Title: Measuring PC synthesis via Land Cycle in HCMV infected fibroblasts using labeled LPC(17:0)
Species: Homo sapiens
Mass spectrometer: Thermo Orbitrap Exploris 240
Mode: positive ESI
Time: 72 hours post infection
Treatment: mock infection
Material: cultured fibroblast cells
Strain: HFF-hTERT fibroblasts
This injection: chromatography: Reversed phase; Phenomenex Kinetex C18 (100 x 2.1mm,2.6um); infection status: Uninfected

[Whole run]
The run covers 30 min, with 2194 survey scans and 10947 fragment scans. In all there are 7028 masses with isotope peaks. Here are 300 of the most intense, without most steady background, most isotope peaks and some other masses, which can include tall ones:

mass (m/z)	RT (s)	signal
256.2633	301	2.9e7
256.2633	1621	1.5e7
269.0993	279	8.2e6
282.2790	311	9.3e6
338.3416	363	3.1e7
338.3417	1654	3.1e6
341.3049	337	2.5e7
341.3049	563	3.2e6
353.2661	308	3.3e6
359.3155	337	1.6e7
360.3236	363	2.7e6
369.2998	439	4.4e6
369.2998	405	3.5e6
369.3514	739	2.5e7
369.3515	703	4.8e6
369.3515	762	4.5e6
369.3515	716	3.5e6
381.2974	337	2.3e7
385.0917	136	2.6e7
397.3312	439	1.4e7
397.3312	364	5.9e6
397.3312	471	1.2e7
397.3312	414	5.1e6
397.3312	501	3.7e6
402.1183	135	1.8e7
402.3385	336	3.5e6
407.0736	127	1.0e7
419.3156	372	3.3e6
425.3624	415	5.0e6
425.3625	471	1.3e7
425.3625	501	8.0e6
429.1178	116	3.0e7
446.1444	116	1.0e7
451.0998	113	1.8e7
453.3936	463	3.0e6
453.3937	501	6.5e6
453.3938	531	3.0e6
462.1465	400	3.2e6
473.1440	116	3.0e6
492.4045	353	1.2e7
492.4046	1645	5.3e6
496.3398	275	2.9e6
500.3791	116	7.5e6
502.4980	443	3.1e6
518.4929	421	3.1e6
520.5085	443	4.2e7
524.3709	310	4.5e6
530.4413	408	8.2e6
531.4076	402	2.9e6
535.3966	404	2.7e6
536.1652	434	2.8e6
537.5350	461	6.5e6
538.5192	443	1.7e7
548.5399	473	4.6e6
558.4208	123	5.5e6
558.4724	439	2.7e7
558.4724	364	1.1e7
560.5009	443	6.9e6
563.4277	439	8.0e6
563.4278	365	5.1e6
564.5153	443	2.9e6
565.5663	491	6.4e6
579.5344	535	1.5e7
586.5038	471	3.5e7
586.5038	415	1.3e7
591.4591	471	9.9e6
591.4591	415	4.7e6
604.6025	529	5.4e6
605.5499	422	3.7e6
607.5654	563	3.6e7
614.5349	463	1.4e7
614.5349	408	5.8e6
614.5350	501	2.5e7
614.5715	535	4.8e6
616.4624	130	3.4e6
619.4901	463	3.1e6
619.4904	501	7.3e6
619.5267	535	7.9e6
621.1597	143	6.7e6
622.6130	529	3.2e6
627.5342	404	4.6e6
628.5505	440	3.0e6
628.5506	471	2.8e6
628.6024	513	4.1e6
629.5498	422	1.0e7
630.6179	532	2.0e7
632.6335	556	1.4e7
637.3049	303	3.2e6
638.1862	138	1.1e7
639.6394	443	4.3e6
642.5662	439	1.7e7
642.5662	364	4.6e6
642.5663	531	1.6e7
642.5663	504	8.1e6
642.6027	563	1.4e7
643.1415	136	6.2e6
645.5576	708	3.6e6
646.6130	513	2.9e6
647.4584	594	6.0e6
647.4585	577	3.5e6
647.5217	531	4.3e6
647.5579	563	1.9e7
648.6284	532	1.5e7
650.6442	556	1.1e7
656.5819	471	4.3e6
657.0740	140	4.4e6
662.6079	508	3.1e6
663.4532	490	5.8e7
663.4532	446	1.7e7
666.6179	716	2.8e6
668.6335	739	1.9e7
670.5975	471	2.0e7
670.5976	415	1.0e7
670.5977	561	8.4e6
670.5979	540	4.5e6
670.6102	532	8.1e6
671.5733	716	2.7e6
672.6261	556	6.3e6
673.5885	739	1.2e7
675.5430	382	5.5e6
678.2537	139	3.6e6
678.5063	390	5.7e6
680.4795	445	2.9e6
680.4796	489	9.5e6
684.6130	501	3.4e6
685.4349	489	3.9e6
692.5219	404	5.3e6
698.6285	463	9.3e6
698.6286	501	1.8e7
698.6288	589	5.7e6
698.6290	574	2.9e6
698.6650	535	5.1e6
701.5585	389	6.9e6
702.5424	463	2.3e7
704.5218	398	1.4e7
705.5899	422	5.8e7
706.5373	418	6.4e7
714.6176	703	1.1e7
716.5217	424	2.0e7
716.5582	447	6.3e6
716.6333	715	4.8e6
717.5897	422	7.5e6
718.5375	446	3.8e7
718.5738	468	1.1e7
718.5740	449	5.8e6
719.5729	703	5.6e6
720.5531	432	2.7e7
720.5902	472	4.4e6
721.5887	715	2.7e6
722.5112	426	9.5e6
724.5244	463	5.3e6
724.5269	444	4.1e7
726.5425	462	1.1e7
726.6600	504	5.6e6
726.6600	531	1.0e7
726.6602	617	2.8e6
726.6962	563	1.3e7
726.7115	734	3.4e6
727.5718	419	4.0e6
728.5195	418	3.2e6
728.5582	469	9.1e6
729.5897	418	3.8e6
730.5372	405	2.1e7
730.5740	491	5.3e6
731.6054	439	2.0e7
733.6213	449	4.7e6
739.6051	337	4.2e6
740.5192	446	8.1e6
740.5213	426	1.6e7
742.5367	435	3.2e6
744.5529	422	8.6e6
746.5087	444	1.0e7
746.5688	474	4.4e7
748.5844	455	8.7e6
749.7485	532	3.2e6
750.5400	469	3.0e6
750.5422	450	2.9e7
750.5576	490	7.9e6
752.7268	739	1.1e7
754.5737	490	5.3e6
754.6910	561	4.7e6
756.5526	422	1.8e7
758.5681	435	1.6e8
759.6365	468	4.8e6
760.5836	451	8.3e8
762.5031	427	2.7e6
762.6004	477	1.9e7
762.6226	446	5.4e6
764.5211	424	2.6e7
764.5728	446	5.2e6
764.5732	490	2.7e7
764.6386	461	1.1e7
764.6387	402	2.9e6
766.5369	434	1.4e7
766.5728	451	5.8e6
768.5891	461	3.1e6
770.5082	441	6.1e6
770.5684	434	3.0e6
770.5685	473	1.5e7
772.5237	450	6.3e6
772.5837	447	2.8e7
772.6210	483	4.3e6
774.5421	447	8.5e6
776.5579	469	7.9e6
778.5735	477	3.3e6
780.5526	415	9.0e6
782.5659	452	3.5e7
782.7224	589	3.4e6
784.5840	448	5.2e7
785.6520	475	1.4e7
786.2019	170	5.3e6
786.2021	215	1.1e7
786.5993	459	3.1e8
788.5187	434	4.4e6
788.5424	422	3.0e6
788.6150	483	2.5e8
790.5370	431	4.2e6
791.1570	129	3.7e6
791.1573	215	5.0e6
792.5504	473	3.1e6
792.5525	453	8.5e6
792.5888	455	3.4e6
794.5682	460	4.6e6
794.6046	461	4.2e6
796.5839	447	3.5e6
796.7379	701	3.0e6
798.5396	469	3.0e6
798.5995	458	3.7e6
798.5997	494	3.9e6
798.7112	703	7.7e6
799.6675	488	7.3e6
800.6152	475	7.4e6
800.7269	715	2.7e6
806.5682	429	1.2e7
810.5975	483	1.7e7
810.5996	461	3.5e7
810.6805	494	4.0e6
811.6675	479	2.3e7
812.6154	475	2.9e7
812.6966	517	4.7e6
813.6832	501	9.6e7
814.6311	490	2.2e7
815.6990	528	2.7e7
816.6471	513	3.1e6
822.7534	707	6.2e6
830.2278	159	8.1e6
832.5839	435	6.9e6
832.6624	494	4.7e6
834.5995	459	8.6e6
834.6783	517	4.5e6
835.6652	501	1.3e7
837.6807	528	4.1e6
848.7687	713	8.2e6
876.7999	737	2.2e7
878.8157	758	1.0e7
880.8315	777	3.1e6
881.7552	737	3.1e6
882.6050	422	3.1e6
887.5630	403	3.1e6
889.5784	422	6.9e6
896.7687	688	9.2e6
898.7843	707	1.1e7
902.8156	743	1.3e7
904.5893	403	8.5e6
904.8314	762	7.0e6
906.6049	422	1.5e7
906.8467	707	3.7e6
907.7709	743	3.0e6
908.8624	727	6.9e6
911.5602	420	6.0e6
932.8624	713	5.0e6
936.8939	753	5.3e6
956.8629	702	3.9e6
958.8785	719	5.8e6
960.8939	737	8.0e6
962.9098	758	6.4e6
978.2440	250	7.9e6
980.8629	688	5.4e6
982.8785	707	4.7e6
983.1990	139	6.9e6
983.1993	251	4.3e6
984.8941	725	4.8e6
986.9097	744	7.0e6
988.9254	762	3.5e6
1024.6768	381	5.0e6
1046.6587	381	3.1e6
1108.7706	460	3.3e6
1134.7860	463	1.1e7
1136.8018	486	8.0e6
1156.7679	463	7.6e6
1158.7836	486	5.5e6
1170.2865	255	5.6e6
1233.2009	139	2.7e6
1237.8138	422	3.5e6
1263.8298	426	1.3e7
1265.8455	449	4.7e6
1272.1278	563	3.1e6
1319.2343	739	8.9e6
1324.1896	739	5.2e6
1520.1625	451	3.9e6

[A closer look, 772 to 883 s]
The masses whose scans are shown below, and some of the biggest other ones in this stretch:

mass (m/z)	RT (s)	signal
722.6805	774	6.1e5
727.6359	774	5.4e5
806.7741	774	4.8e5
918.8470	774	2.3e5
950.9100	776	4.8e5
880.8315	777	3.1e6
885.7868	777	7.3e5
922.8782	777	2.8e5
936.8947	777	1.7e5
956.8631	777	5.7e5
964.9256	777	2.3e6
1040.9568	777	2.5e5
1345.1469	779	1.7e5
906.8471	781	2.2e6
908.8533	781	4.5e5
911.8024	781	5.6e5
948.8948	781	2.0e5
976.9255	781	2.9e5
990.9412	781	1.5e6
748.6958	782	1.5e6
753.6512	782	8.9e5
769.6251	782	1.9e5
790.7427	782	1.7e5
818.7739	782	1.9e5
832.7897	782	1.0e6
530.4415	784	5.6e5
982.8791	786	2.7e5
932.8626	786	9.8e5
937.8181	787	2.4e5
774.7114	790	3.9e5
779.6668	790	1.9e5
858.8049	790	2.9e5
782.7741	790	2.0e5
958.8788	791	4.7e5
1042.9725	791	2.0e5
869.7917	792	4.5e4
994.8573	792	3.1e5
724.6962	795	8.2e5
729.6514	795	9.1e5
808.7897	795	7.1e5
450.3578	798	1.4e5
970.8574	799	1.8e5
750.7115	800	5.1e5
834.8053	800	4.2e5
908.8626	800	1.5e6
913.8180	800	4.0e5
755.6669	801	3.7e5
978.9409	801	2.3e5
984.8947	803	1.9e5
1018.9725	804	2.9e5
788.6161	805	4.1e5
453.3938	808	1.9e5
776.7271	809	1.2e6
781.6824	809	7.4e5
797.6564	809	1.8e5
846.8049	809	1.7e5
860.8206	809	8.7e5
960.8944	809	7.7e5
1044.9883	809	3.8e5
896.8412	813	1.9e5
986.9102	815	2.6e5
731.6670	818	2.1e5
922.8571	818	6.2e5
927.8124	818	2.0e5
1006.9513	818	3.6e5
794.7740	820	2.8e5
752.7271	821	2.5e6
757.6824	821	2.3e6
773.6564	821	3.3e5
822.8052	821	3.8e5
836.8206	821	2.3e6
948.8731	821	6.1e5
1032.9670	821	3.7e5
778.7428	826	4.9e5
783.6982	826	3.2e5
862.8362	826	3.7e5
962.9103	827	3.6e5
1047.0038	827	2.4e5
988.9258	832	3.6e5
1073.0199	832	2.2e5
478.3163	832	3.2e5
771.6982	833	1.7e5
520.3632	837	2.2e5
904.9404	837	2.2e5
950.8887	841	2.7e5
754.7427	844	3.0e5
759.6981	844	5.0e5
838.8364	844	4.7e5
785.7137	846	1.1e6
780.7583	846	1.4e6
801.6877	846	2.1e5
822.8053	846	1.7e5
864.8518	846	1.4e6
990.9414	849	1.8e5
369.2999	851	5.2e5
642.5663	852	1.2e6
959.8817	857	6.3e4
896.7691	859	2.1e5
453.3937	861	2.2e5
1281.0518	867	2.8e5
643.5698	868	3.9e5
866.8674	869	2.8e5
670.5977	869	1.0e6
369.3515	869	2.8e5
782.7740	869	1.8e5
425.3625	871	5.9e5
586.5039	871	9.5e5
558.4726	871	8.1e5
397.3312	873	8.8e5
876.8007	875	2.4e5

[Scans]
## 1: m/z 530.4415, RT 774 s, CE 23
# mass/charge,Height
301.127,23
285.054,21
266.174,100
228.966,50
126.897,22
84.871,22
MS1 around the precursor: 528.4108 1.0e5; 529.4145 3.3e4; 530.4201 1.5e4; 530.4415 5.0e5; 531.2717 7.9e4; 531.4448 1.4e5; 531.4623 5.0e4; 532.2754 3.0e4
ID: Best ion formula, uncertain: C30H60NO6+. A better scan would help confirm this.

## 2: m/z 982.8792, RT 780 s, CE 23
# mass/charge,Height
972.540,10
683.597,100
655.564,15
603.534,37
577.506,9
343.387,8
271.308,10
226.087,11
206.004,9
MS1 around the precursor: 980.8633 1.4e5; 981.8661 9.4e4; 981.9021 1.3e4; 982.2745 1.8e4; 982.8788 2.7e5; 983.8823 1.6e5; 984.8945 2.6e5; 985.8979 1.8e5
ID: Lipid: TG 60:5 (C63H112O6, [M+NH4]+).
Peaks: m/z 226.087 C14H12NO2+; m/z 603.534 C39H71O4+; m/z 683.597 C45H79O4+

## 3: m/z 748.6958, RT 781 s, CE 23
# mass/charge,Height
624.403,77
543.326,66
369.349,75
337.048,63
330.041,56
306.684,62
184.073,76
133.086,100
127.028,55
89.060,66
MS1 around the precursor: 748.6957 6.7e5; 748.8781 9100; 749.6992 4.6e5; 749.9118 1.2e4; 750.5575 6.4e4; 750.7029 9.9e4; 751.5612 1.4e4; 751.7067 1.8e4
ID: cholesteryl ester; CE 24:3; C51H86O2; [M+NH4]+. Double-bond position and branching are not determined.

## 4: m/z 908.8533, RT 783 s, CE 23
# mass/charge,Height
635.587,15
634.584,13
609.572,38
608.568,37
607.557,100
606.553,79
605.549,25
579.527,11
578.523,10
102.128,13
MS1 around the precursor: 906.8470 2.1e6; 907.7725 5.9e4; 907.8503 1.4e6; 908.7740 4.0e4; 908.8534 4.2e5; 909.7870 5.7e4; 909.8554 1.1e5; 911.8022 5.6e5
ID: Best ion formula, uncertain: C57H112NO6+. What was isolated is the M+2 isotope of that ion.

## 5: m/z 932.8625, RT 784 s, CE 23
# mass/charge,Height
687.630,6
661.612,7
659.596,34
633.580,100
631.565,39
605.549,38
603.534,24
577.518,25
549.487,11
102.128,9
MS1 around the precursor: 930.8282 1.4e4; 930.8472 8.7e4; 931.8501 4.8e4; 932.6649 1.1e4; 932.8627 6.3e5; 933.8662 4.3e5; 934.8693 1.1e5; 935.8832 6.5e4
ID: [M+NH4]+ of TG 56:2, C59H110O6 (rule-based lipid annotation).
Peaks: m/z 102.128 C6H16N+; m/z 549.487 C35H65O4+; m/z 577.518 C37H69O4+; m/z 603.534 C39H71O4+; m/z 605.549 C39H73O4+; m/z 631.565 C41H75O4+; m/z 633.580 C41H77O4+; m/z 659.596 C43H79O4+; m/z 661.612 C43H81O4+; m/z 687.630 C45H83O4+

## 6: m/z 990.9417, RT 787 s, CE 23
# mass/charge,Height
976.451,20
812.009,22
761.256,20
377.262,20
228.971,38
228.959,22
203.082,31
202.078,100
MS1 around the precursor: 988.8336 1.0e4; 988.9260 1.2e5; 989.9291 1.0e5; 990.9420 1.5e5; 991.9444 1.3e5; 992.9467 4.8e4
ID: Best ion formula, uncertain: C63H124NO6+. Some main peaks are unassigned, so the spectrum may be mixed.

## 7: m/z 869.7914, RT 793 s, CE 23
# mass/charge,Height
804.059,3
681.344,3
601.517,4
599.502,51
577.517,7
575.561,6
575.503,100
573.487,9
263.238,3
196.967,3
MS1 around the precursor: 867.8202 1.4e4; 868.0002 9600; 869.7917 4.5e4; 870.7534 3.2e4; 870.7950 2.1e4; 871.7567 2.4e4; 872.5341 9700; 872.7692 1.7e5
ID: Best ion formula, uncertain: C55H106NaO5+.
Peaks: m/z 599.502 C37H68NaO4+

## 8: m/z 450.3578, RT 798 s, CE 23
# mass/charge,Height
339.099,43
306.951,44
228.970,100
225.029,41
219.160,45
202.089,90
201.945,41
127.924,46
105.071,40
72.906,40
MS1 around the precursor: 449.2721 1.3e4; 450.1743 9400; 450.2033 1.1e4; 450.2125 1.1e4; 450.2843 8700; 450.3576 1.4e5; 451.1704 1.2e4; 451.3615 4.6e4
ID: Best ion formula, uncertain: C27H48NO4+. A better scan would help confirm this. Some main peaks are unassigned, so the spectrum may be mixed.

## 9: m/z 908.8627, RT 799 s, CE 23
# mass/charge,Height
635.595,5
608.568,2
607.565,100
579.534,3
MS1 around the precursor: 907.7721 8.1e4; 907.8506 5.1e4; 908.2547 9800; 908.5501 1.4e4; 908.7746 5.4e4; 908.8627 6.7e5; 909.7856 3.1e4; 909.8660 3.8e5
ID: Level 3: TG 54:0 | C57H110O6 | [M+NH4]+. Only the total of carbons and double bonds is known.
Peaks: m/z 607.565 C39H75O4+; m/z 635.595 C41H79O4+

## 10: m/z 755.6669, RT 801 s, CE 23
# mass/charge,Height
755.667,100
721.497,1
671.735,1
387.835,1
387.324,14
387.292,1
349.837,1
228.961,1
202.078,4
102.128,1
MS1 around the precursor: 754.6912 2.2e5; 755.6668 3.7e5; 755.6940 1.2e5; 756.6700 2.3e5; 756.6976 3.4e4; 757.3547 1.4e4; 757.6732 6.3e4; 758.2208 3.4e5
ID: Best ion formula, uncertain: C51H88NaO2+. Another ion of the same compound would help confirm this.
Peaks: m/z 387.324 C24H44NaO2+; m/z 755.667 C51H88NaO2+ precursor

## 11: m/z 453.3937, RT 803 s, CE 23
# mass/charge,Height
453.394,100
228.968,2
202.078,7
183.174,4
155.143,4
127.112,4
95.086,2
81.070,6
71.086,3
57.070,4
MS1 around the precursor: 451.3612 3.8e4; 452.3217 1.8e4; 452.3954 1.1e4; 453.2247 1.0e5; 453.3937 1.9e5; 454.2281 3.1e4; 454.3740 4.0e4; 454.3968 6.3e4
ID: Composition C28H53O4+; not identified further. May be an in-source fragment.
Peaks: m/z 57.070 C4H9+; m/z 71.086 C5H11+; m/z 81.070 C6H9+; m/z 95.086 C7H11+; m/z 127.112 C8H15O+; m/z 155.143 C10H19O+; m/z 183.174 C12H23O+; m/z 453.394 C28H53O4+ precursor

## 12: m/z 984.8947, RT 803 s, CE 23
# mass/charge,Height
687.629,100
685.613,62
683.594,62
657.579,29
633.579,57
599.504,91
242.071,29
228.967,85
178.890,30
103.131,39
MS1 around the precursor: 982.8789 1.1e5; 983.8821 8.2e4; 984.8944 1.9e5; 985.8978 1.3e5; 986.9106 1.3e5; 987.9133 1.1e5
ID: [M+NH4]+ of TG 60:4, C63H114O6 (rule-based lipid annotation). Only the total of carbons and double bonds is known.
Peaks: m/z 599.504 C39H67O4+; m/z 633.579 C41H77O4+; m/z 685.613 C45H81O4+; m/z 687.629 C45H83O4+

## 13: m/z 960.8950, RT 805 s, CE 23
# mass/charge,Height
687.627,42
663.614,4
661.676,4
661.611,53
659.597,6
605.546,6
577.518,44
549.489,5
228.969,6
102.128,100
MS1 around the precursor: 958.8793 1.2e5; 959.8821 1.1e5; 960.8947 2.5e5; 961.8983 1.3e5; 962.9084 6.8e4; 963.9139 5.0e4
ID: Composition C61H118NO6+; not identified further. Likely class: Glycerolipids.
Peaks: m/z 549.489 C35H65O4+; m/z 577.518 C37H69O4+; m/z 659.597 C43H79O4+; m/z 661.611 C43H81O4+; m/z 687.627 C45H83O4+

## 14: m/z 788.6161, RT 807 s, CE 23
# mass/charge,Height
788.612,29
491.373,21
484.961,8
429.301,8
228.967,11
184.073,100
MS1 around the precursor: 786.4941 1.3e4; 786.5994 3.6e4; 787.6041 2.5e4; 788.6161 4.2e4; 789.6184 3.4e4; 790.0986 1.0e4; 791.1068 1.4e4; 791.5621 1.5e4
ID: [M+H]+ of PC 36:1, C44H86NO8P (rule-based lipid annotation). Sum composition; the individual chains are not resolved.
Peaks: m/z 184.073 C5H15NO4P+; m/z 788.612 C44H87NO8P+ precursor

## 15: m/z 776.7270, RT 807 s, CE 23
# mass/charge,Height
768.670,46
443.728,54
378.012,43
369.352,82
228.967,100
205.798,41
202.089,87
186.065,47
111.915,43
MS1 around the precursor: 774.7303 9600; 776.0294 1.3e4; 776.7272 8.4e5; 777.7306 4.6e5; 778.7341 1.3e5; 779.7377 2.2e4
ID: Best ion formula, uncertain: C53H94NO2+. A better scan would help confirm this. Some main peaks are unassigned, so the spectrum may be mixed.

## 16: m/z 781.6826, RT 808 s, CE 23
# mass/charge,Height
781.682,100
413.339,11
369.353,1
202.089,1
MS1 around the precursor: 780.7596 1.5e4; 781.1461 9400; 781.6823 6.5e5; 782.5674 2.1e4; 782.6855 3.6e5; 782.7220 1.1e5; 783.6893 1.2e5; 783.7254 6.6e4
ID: Elutes with scan 15, and the two masses fit one molecule, C53H90O2, as [M+NH4]+ there and [M+Na]+ here. A weak lead: CE 26:3, C53H90O2, [M+Na]+. Another ion of the same compound would help confirm this.
Peaks: m/z 369.353 C27H45+; m/z 413.339 C26H46NaO2+; m/z 781.682 C53H90NaO2+ precursor

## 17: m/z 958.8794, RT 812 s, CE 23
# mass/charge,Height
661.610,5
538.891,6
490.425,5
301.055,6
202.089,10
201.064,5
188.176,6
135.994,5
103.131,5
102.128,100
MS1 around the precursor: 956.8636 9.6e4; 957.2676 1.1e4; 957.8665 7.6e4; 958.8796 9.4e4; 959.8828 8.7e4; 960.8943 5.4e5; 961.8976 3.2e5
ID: Best ion formula, uncertain: C61H116NO6+. A better scan would help confirm this.
Peaks: m/z 490.425 C31H56NO3+

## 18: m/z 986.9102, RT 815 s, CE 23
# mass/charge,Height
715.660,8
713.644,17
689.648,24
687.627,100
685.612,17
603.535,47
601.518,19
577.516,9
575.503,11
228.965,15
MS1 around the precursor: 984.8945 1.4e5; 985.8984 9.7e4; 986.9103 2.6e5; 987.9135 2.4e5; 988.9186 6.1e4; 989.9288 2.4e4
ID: Lipid: TG 60:3 (C63H116O6, [M+NH4]+).
Peaks: m/z 575.503 C37H67O4+; m/z 601.518 C39H69O4+; m/z 603.535 C39H71O4+; m/z 685.612 C45H81O4+; m/z 687.627 C45H83O4+; m/z 713.644 C47H85O4+; m/z 715.660 C47H87O4+

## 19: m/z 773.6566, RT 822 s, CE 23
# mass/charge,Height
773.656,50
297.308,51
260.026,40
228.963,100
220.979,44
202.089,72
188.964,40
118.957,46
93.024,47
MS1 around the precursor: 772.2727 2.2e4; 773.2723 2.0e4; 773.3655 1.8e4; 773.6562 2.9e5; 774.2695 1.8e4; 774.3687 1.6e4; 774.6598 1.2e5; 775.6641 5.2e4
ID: Best ion formula, uncertain: C51H90KO2+. Another ion of the same compound would help confirm this.

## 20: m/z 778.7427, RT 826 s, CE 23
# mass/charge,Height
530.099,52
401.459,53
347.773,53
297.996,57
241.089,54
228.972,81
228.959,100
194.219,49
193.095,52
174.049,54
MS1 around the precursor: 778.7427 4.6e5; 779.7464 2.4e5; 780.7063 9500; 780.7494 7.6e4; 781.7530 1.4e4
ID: Best ion formula, uncertain: C53H96NO2+. A better scan would help confirm this. Some main peaks are unassigned, so the spectrum may be mixed.

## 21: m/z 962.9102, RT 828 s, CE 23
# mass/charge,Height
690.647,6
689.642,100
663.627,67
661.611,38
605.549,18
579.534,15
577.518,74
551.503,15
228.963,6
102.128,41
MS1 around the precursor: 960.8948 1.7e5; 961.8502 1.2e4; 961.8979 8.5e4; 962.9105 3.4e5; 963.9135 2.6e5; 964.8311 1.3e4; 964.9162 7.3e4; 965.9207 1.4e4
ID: Composition C61H120NO6+; not identified further. Likely class: Glycerolipids.
Peaks: m/z 551.503 C35H67O4+; m/z 577.518 C37H69O4+; m/z 579.534 C37H71O4+; m/z 605.549 C39H73O4+; m/z 661.611 C43H81O4+; m/z 663.627 C43H83O4+; m/z 689.642 C45H85O4+

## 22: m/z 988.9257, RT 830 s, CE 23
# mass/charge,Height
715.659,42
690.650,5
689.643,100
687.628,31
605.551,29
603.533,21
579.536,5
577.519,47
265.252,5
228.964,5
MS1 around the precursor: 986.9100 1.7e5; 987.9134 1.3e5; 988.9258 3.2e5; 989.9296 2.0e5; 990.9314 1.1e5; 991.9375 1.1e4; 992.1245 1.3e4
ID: triacylglycerol; TG 60:2; C63H118O6; [M+NH4]+.
Peaks: m/z 265.252 C18H33O+; m/z 577.519 C37H69O4+; m/z 579.536 C37H71O4+; m/z 603.533 C39H71O4+; m/z 605.551 C39H73O4+; m/z 687.628 C45H83O4+; m/z 689.643 C45H85O4+; m/z 715.659 C47H87O4+

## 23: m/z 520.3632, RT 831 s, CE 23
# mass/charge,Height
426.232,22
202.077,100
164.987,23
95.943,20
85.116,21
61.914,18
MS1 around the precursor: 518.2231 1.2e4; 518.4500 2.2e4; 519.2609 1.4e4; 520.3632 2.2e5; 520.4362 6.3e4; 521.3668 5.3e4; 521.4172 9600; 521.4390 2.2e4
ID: Ranked ion formulas (unconfirmed): C30H50NO6+ 0.09.

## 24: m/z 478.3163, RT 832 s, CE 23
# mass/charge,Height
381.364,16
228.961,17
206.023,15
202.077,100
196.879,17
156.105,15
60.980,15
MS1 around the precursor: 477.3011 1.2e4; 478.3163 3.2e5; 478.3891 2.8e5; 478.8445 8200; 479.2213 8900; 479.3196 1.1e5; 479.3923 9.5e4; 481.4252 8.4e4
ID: Ranked ion formulas (unconfirmed): C27H44NO6+ 0.13.

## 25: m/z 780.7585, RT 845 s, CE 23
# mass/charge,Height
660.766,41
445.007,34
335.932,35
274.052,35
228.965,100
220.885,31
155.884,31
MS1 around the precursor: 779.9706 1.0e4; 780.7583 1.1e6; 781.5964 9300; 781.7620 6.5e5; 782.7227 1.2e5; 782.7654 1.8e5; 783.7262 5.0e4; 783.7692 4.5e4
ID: Best ion formula, uncertain: C53H98NO2+. A better scan would help confirm this. Some main peaks are unassigned, so the spectrum may be mixed.

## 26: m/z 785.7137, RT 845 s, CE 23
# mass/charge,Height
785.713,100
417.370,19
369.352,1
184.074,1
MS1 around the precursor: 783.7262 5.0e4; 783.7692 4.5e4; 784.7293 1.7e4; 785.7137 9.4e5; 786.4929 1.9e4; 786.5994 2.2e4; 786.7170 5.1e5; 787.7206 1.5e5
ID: Comes out with scan 25, and together they fit one molecule, C53H94O2, as [M+NH4]+ there and [M+Na]+ here. Probably CE 26:1, C53H94O2, as [M+Na]+.
Peaks: m/z 369.352 C27H45+; m/z 417.370 C26H50NaO2+; m/z 785.713 C53H94NaO2+ precursor

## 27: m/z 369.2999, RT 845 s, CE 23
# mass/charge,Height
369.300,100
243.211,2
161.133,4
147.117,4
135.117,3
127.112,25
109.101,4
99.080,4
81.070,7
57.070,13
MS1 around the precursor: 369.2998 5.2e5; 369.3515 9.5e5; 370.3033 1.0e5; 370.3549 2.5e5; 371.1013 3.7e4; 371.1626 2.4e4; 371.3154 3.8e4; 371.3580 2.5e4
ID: Best ion formula, uncertain: C22H41O4+. The spectrum may be mixed.
Peaks: m/z 57.070 C4H9+; m/z 81.070 C6H9+; m/z 99.080 C6H11O+; m/z 109.101 C8H13+; m/z 127.112 C8H15O+; m/z 135.117 C10H15+; m/z 147.117 C11H15+; m/z 161.133 C12H17+; m/z 369.300 C22H41O4+ precursor

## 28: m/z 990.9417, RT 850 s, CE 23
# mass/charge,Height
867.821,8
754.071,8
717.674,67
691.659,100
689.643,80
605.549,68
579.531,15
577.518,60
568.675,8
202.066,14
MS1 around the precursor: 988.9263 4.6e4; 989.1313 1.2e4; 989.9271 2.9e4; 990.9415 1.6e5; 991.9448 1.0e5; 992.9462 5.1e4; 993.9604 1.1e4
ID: [M+NH4]+ of TG 60:1, C63H120O6 (rule-based lipid annotation).
Peaks: m/z 577.518 C37H69O4+; m/z 605.549 C39H73O4+; m/z 689.643 C45H85O4+; m/z 691.659 C45H87O4+; m/z 717.674 C47H89O4+

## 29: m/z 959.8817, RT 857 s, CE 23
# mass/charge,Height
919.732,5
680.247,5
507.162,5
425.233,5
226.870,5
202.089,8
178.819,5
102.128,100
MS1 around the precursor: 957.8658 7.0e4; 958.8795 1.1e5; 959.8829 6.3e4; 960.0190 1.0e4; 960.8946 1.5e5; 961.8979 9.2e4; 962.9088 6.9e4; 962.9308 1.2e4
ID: Best ion formula, uncertain: C61H116NO6+. What was isolated is the M+1 isotope of that ion.

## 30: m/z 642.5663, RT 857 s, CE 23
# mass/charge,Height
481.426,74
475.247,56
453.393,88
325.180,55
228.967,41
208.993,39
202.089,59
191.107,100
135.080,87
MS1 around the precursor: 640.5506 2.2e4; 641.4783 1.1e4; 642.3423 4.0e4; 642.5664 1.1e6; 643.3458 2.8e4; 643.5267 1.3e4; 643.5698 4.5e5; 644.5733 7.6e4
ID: Best ion formula, uncertain: C38H76NO6+.
Peaks: m/z 135.080 C9H11O+; m/z 191.107 C12H15O2+; m/z 453.393 C28H53O4+; m/z 481.426 C30H57O4+

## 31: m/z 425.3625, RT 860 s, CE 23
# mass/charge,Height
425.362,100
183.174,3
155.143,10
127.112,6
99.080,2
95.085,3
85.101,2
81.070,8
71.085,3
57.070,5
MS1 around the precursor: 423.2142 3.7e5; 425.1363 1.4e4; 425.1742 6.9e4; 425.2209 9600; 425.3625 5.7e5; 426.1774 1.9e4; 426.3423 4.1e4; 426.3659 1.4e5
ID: Composition C26H49O4+; not identified further. May be an in-source fragment.
Peaks: m/z 57.070 C4H9+; m/z 71.085 C5H11+; m/z 81.070 C6H9+; m/z 85.101 C6H13+; m/z 95.085 C7H11+; m/z 99.080 C6H11O+; m/z 127.112 C8H15O+; m/z 155.143 C10H19O+; m/z 183.174 C12H23O+; m/z 425.362 C26H49O4+ precursor

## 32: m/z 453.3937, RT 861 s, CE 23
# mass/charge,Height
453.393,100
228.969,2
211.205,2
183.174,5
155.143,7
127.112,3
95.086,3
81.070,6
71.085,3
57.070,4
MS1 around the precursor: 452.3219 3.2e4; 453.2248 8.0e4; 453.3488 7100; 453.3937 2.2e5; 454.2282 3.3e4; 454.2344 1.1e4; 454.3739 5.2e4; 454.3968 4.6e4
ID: Composition C28H53O4+; not identified further. May be an in-source fragment.
Peaks: m/z 57.070 C4H9+; m/z 71.085 C5H11+; m/z 81.070 C6H9+; m/z 95.086 C7H11+; m/z 127.112 C8H15O+; m/z 155.143 C10H19O+; m/z 183.174 C12H23O+; m/z 211.205 C14H27O+; m/z 453.393 C28H53O4+ precursor

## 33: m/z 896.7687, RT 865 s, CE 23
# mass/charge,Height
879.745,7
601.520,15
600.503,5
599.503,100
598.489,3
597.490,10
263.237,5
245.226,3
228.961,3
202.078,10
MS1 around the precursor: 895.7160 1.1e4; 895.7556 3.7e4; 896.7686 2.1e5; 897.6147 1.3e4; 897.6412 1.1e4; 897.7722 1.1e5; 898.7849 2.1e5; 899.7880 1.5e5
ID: Lipid: TG 54:6 (C57H98O6, [M+NH4]+). Only the total of carbons and double bonds is known.
Peaks: m/z 263.237 C18H31O+; m/z 599.503 C39H67O4+; m/z 601.520 C39H69O4+; m/z 879.745 C57H99O6+

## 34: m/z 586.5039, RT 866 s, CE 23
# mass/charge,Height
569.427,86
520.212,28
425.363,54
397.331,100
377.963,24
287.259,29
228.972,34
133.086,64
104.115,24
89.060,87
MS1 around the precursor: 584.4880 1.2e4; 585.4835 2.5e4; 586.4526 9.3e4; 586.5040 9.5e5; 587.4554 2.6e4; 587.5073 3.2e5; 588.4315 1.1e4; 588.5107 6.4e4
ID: Best ion formula, uncertain: C34H68NO6+.
Peaks: m/z 397.331 C24H45O4+; m/z 425.363 C26H49O4+

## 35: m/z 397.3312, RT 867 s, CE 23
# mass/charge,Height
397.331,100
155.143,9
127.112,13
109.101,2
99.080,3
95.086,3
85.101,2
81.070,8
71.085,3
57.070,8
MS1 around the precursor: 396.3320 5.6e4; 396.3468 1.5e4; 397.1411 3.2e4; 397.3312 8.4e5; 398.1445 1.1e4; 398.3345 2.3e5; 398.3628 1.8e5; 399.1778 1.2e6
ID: Composition C24H45O4+; not identified further. Likely class: Fatty Acyls. May be an in-source fragment.
Peaks: m/z 57.070 C4H9+; m/z 71.085 C5H11+; m/z 81.070 C6H9+; m/z 85.101 C6H13+; m/z 95.086 C7H11+; m/z 99.080 C6H11O+; m/z 109.101 C8H13+; m/z 127.112 C8H15O+; m/z 155.143 C10H19O+; m/z 397.331 C24H45O4+ precursor

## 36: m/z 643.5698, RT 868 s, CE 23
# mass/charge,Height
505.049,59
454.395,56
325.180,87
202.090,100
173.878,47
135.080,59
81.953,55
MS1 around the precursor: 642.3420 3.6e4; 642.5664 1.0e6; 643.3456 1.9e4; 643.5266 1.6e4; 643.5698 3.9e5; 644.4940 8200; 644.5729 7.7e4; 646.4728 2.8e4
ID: Composition C38H76NO6+; not identified further. What was isolated is the M+1 isotope of that ion.

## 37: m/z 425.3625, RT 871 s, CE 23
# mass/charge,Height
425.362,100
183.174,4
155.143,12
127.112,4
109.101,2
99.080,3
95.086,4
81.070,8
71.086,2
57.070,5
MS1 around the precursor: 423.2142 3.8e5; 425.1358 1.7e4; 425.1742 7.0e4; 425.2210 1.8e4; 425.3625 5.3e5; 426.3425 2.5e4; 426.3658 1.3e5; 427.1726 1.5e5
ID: Composition C26H49O4+; not identified further. May be an in-source fragment.
Peaks: m/z 57.070 C4H9+; m/z 71.086 C5H11+; m/z 81.070 C6H9+; m/z 95.086 C7H11+; m/z 99.080 C6H11O+; m/z 109.101 C8H13+; m/z 127.112 C8H15O+; m/z 155.143 C10H19O+; m/z 183.174 C12H23O+; m/z 425.362 C26H49O4+ precursor

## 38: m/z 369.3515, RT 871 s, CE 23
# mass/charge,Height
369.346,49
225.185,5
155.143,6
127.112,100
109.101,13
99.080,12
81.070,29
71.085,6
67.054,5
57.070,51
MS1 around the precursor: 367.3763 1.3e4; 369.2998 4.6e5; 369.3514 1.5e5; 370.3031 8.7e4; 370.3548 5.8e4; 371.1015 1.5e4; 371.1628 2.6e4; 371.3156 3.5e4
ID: Composition C27H45+; not identified further. A better scan would help confirm this. The spectrum may be mixed.

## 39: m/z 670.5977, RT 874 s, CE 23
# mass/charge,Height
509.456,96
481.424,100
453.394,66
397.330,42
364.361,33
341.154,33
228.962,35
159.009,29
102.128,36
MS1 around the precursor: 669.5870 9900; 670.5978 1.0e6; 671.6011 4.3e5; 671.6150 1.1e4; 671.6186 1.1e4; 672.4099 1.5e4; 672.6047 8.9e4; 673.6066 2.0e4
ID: Composition C40H80NO6+; not identified further. Likely class: Glycerolipids.
Peaks: m/z 397.330 C24H45O4+; m/z 453.394 C28H53O4+; m/z 481.424 C30H57O4+; m/z 509.456 C32H61O4+

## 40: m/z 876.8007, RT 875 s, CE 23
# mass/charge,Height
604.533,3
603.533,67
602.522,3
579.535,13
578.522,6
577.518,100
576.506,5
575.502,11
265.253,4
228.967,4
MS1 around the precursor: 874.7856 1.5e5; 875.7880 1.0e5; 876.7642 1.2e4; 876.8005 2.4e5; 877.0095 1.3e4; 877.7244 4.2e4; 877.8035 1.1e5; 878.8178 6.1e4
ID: Lipid: TG 52:2 (C55H102O6, [M+NH4]+).
Peaks: m/z 575.502 C37H67O4+; m/z 577.518 C37H69O4+; m/z 579.535 C37H71O4+; m/z 603.533 C39H71O4+

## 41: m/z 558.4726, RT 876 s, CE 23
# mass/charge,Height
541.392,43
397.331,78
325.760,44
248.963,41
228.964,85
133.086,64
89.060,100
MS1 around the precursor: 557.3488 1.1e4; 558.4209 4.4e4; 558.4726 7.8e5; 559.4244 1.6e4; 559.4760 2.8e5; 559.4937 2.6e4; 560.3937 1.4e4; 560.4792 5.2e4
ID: C32H64NO6+; most likely C32H60O6 as [M+NH4]+. No structure assigned. Likely class: Glycerolipids.
Peaks: m/z 397.331 C24H45O4+
Possible structures for C32H60O6 [M+NH4]+ (probability): 2,2-bis(octanoyloxymethyl)butyl decanoate, CCCCCCCCCC(=O)OCC(CC)(COC(=O)CCCCCCC)COC(=O)CCCCCCC (0.09); not listed (0.91)

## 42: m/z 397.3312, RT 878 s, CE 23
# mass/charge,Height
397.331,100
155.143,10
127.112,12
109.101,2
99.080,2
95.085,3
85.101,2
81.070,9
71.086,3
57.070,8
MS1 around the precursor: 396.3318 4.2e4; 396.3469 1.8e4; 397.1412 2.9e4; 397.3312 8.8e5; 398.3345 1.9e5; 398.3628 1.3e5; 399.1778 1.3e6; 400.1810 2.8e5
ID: Composition C24H45O4+; not identified further. Likely class: Fatty Acyls. May be an in-source fragment.
Peaks: m/z 57.070 C4H9+; m/z 71.086 C5H11+; m/z 81.070 C6H9+; m/z 85.101 C6H13+; m/z 95.085 C7H11+; m/z 99.080 C6H11O+; m/z 109.101 C8H13+; m/z 127.112 C8H15O+; m/z 155.143 C10H19O+; m/z 397.331 C24H45O4+ precursor

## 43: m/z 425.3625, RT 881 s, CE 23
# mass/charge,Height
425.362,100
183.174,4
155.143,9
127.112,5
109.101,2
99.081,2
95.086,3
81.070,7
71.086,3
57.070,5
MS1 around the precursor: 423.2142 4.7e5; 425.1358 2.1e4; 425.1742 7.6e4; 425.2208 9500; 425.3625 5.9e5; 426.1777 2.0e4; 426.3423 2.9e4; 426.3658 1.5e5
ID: Composition C26H49O4+; not identified further. May be an in-source fragment.
Peaks: m/z 57.070 C4H9+; m/z 71.086 C5H11+; m/z 81.070 C6H9+; m/z 95.086 C7H11+; m/z 99.081 C6H11O+; m/z 109.101 C8H13+; m/z 127.112 C8H15O+; m/z 155.143 C10H19O+; m/z 183.174 C12H23O+; m/z 425.362 C26H49O4+ precursor

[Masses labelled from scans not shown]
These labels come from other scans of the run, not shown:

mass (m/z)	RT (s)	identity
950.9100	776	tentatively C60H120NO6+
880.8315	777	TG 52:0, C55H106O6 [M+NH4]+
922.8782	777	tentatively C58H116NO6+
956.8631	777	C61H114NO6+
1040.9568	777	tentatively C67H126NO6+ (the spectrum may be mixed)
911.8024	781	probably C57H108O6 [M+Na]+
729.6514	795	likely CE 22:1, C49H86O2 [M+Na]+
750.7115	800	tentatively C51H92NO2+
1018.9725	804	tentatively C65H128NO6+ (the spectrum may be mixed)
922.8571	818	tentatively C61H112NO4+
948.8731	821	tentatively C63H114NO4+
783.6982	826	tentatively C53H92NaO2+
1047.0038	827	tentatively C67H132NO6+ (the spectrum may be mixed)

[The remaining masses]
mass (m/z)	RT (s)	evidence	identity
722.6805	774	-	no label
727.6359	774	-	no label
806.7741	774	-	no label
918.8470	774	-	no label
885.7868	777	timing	probably [M+Na]+ of the molecule that gives 880.8315 (TG 52:0)
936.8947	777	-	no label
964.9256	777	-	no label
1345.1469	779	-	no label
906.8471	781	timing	probably [M+NH4]+ of the molecule that gives 911.8024 (C57H108O6)
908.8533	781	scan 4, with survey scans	probably an isotope peak of 906.8471
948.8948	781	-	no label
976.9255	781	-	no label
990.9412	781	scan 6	tentatively C63H124NO6+ (the spectrum may be mixed)
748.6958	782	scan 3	CE 24:3, C51H86O2 [M+NH4]+
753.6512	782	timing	probably [M+Na]+ of the molecule that gives 748.6958 (CE 24:3)
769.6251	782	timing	probably [M+K]+ of the molecule that gives 748.6958 (CE 24:3)
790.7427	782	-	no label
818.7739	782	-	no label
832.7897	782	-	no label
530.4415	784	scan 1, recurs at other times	tentatively C30H60NO6+ (perhaps background, or a peak's tail)
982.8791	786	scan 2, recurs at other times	TG 60:5, C63H112O6 [M+NH4]+ (perhaps background, or a peak's tail)
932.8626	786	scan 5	TG 56:2, C59H110O6 [M+NH4]+
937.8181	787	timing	probably [M+Na]+ of the molecule that gives 932.8626 (TG 56:2)
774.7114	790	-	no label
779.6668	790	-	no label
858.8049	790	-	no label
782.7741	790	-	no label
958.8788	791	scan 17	tentatively C61H116NO6+
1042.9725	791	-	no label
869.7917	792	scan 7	tentatively C55H106NaO5+
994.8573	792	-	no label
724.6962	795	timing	probably [M+NH4]+ of the molecule that gives 729.6514 (likely CE 22:1)
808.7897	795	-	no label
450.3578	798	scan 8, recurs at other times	tentatively C27H48NO4+ (the spectrum may be mixed) (perhaps background, or a peak's tail)
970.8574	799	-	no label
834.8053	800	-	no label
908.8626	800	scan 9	TG 54:0, C57H110O6 [M+NH4]+
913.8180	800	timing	probably [M+Na]+ of the molecule that gives 908.8626 (TG 54:0)
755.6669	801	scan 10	tentatively C51H88NaO2+
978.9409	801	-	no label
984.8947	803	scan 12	TG 60:4, C63H114O6 [M+NH4]+
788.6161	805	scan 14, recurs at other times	PC 36:1, C44H86NO8P [M+H]+ (perhaps background, or a peak's tail)
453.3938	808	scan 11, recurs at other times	C28H53O4+ (perhaps background, or a peak's tail)
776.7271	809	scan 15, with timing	probably [M+NH4]+ of the molecule that gives 781.6824 (tentatively CE 26:3)
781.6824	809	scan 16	tentatively CE 26:3, C53H90O2 [M+Na]+
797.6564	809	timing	probably [M+K]+ of the molecule that gives 781.6824 (tentatively CE 26:3)
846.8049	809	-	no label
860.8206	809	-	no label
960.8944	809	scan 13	C61H118NO6+
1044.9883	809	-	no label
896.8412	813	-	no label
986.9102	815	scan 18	TG 60:3, C63H116O6 [M+NH4]+
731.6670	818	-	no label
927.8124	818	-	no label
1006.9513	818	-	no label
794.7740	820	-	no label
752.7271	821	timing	probably [M+NH4]+ of the molecule that gives 773.6564 (tentatively C51H90O2)
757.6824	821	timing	probably [M+Na]+ of the molecule that gives 773.6564 (tentatively C51H90O2)
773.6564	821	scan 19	tentatively C51H90KO2+, which with 757.6824 and 752.7271 fits [M+K]+ of C51H90O2
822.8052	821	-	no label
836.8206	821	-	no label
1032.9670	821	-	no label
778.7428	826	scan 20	tentatively C53H96NO2+ (the spectrum may be mixed)
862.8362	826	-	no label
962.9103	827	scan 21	C61H120NO6+
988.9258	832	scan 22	TG 60:2, C63H118O6 [M+NH4]+
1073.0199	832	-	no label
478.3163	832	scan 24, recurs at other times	no label (perhaps background, or a peak's tail)
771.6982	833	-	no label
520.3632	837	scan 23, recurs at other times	no label (perhaps background, or a peak's tail)
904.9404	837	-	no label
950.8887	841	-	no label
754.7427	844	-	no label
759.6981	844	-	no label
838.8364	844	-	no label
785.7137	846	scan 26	likely CE 26:1, C53H94O2 [M+Na]+
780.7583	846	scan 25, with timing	probably [M+NH4]+ of the molecule that gives 785.7137 (likely CE 26:1)
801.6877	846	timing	probably [M+K]+ of the molecule that gives 785.7137 (likely CE 26:1)
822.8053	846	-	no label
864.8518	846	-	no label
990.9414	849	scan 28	TG 60:1, C63H120O6 [M+NH4]+
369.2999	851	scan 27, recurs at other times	tentatively C22H41O4+ (the spectrum may be mixed) (perhaps background, or a peak's tail)
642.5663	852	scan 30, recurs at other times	tentatively C38H76NO6+ (perhaps background, or a peak's tail)
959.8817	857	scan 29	perhaps an isotope peak of C61H116NO6+
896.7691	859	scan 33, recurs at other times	TG 54:6, C57H98O6 [M+NH4]+ (perhaps background, or a peak's tail)
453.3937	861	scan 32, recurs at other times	C28H53O4+ (perhaps background, or a peak's tail)
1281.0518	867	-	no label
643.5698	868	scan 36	perhaps an isotope peak of C38H76NO6+
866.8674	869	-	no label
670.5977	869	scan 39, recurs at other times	C40H80NO6+ (perhaps background, or a peak's tail)
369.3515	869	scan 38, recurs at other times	probably C27H45+ (the spectrum may be mixed) (perhaps background, or a peak's tail)
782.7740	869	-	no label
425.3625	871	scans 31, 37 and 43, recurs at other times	C26H49O4+ (perhaps background, or a peak's tail)
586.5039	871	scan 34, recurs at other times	tentatively C34H68NO6+ (perhaps background, or a peak's tail)
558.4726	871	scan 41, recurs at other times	probably C32H60O6 [M+NH4]+ (perhaps background, or a peak's tail)
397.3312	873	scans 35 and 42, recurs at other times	C24H45O4+ (perhaps background, or a peak's tail)
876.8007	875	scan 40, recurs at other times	TG 52:2, C55H102O6 [M+NH4]+ (perhaps background, or a peak's tail)

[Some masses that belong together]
- At 777 s, 2 masses probably come from one molecule, TG 52:0 (C55H106O6): 880.8315 [M+NH4]+ and 885.7868 [M+Na]+.
- At 781 s, 2 masses probably come from one molecule, C57H108O6: 911.8024 [M+Na]+ and 906.8471 [M+NH4]+.
- At 782 s, 3 masses probably come from one molecule, CE 24:3 (C51H86O2): 748.6958 [M+NH4]+, 753.6512 [M+Na]+ and 769.6251 [M+K]+.
- At 786 s, 2 masses probably come from one molecule, TG 56:2 (C59H110O6): 932.8626 [M+NH4]+ and 937.8181 [M+Na]+.
- At 795 s, 2 masses probably come from one molecule, likely CE 22:1 (C49H86O2): 729.6514 [M+Na]+ and 724.6962 [M+NH4]+.
- At 800 s, 2 masses probably come from one molecule, TG 54:0 (C57H110O6): 908.8626 [M+NH4]+ and 913.8180 [M+Na]+.
- At 809 s, 3 masses probably come from one molecule, tentatively CE 26:3 (C53H90O2): 781.6824 [M+Na]+, 776.7271 [M+NH4]+ and 797.6564 [M+K]+.
- At 821 s, 3 masses probably come from one molecule, C51H90O2: 773.6564 [M+K]+, 757.6824 [M+Na]+ and 752.7271 [M+NH4]+.
- At 846 s, 3 masses probably come from one molecule, likely CE 26:1 (C53H94O2): 785.7137 [M+Na]+, 780.7583 [M+NH4]+ and 801.6877 [M+K]+.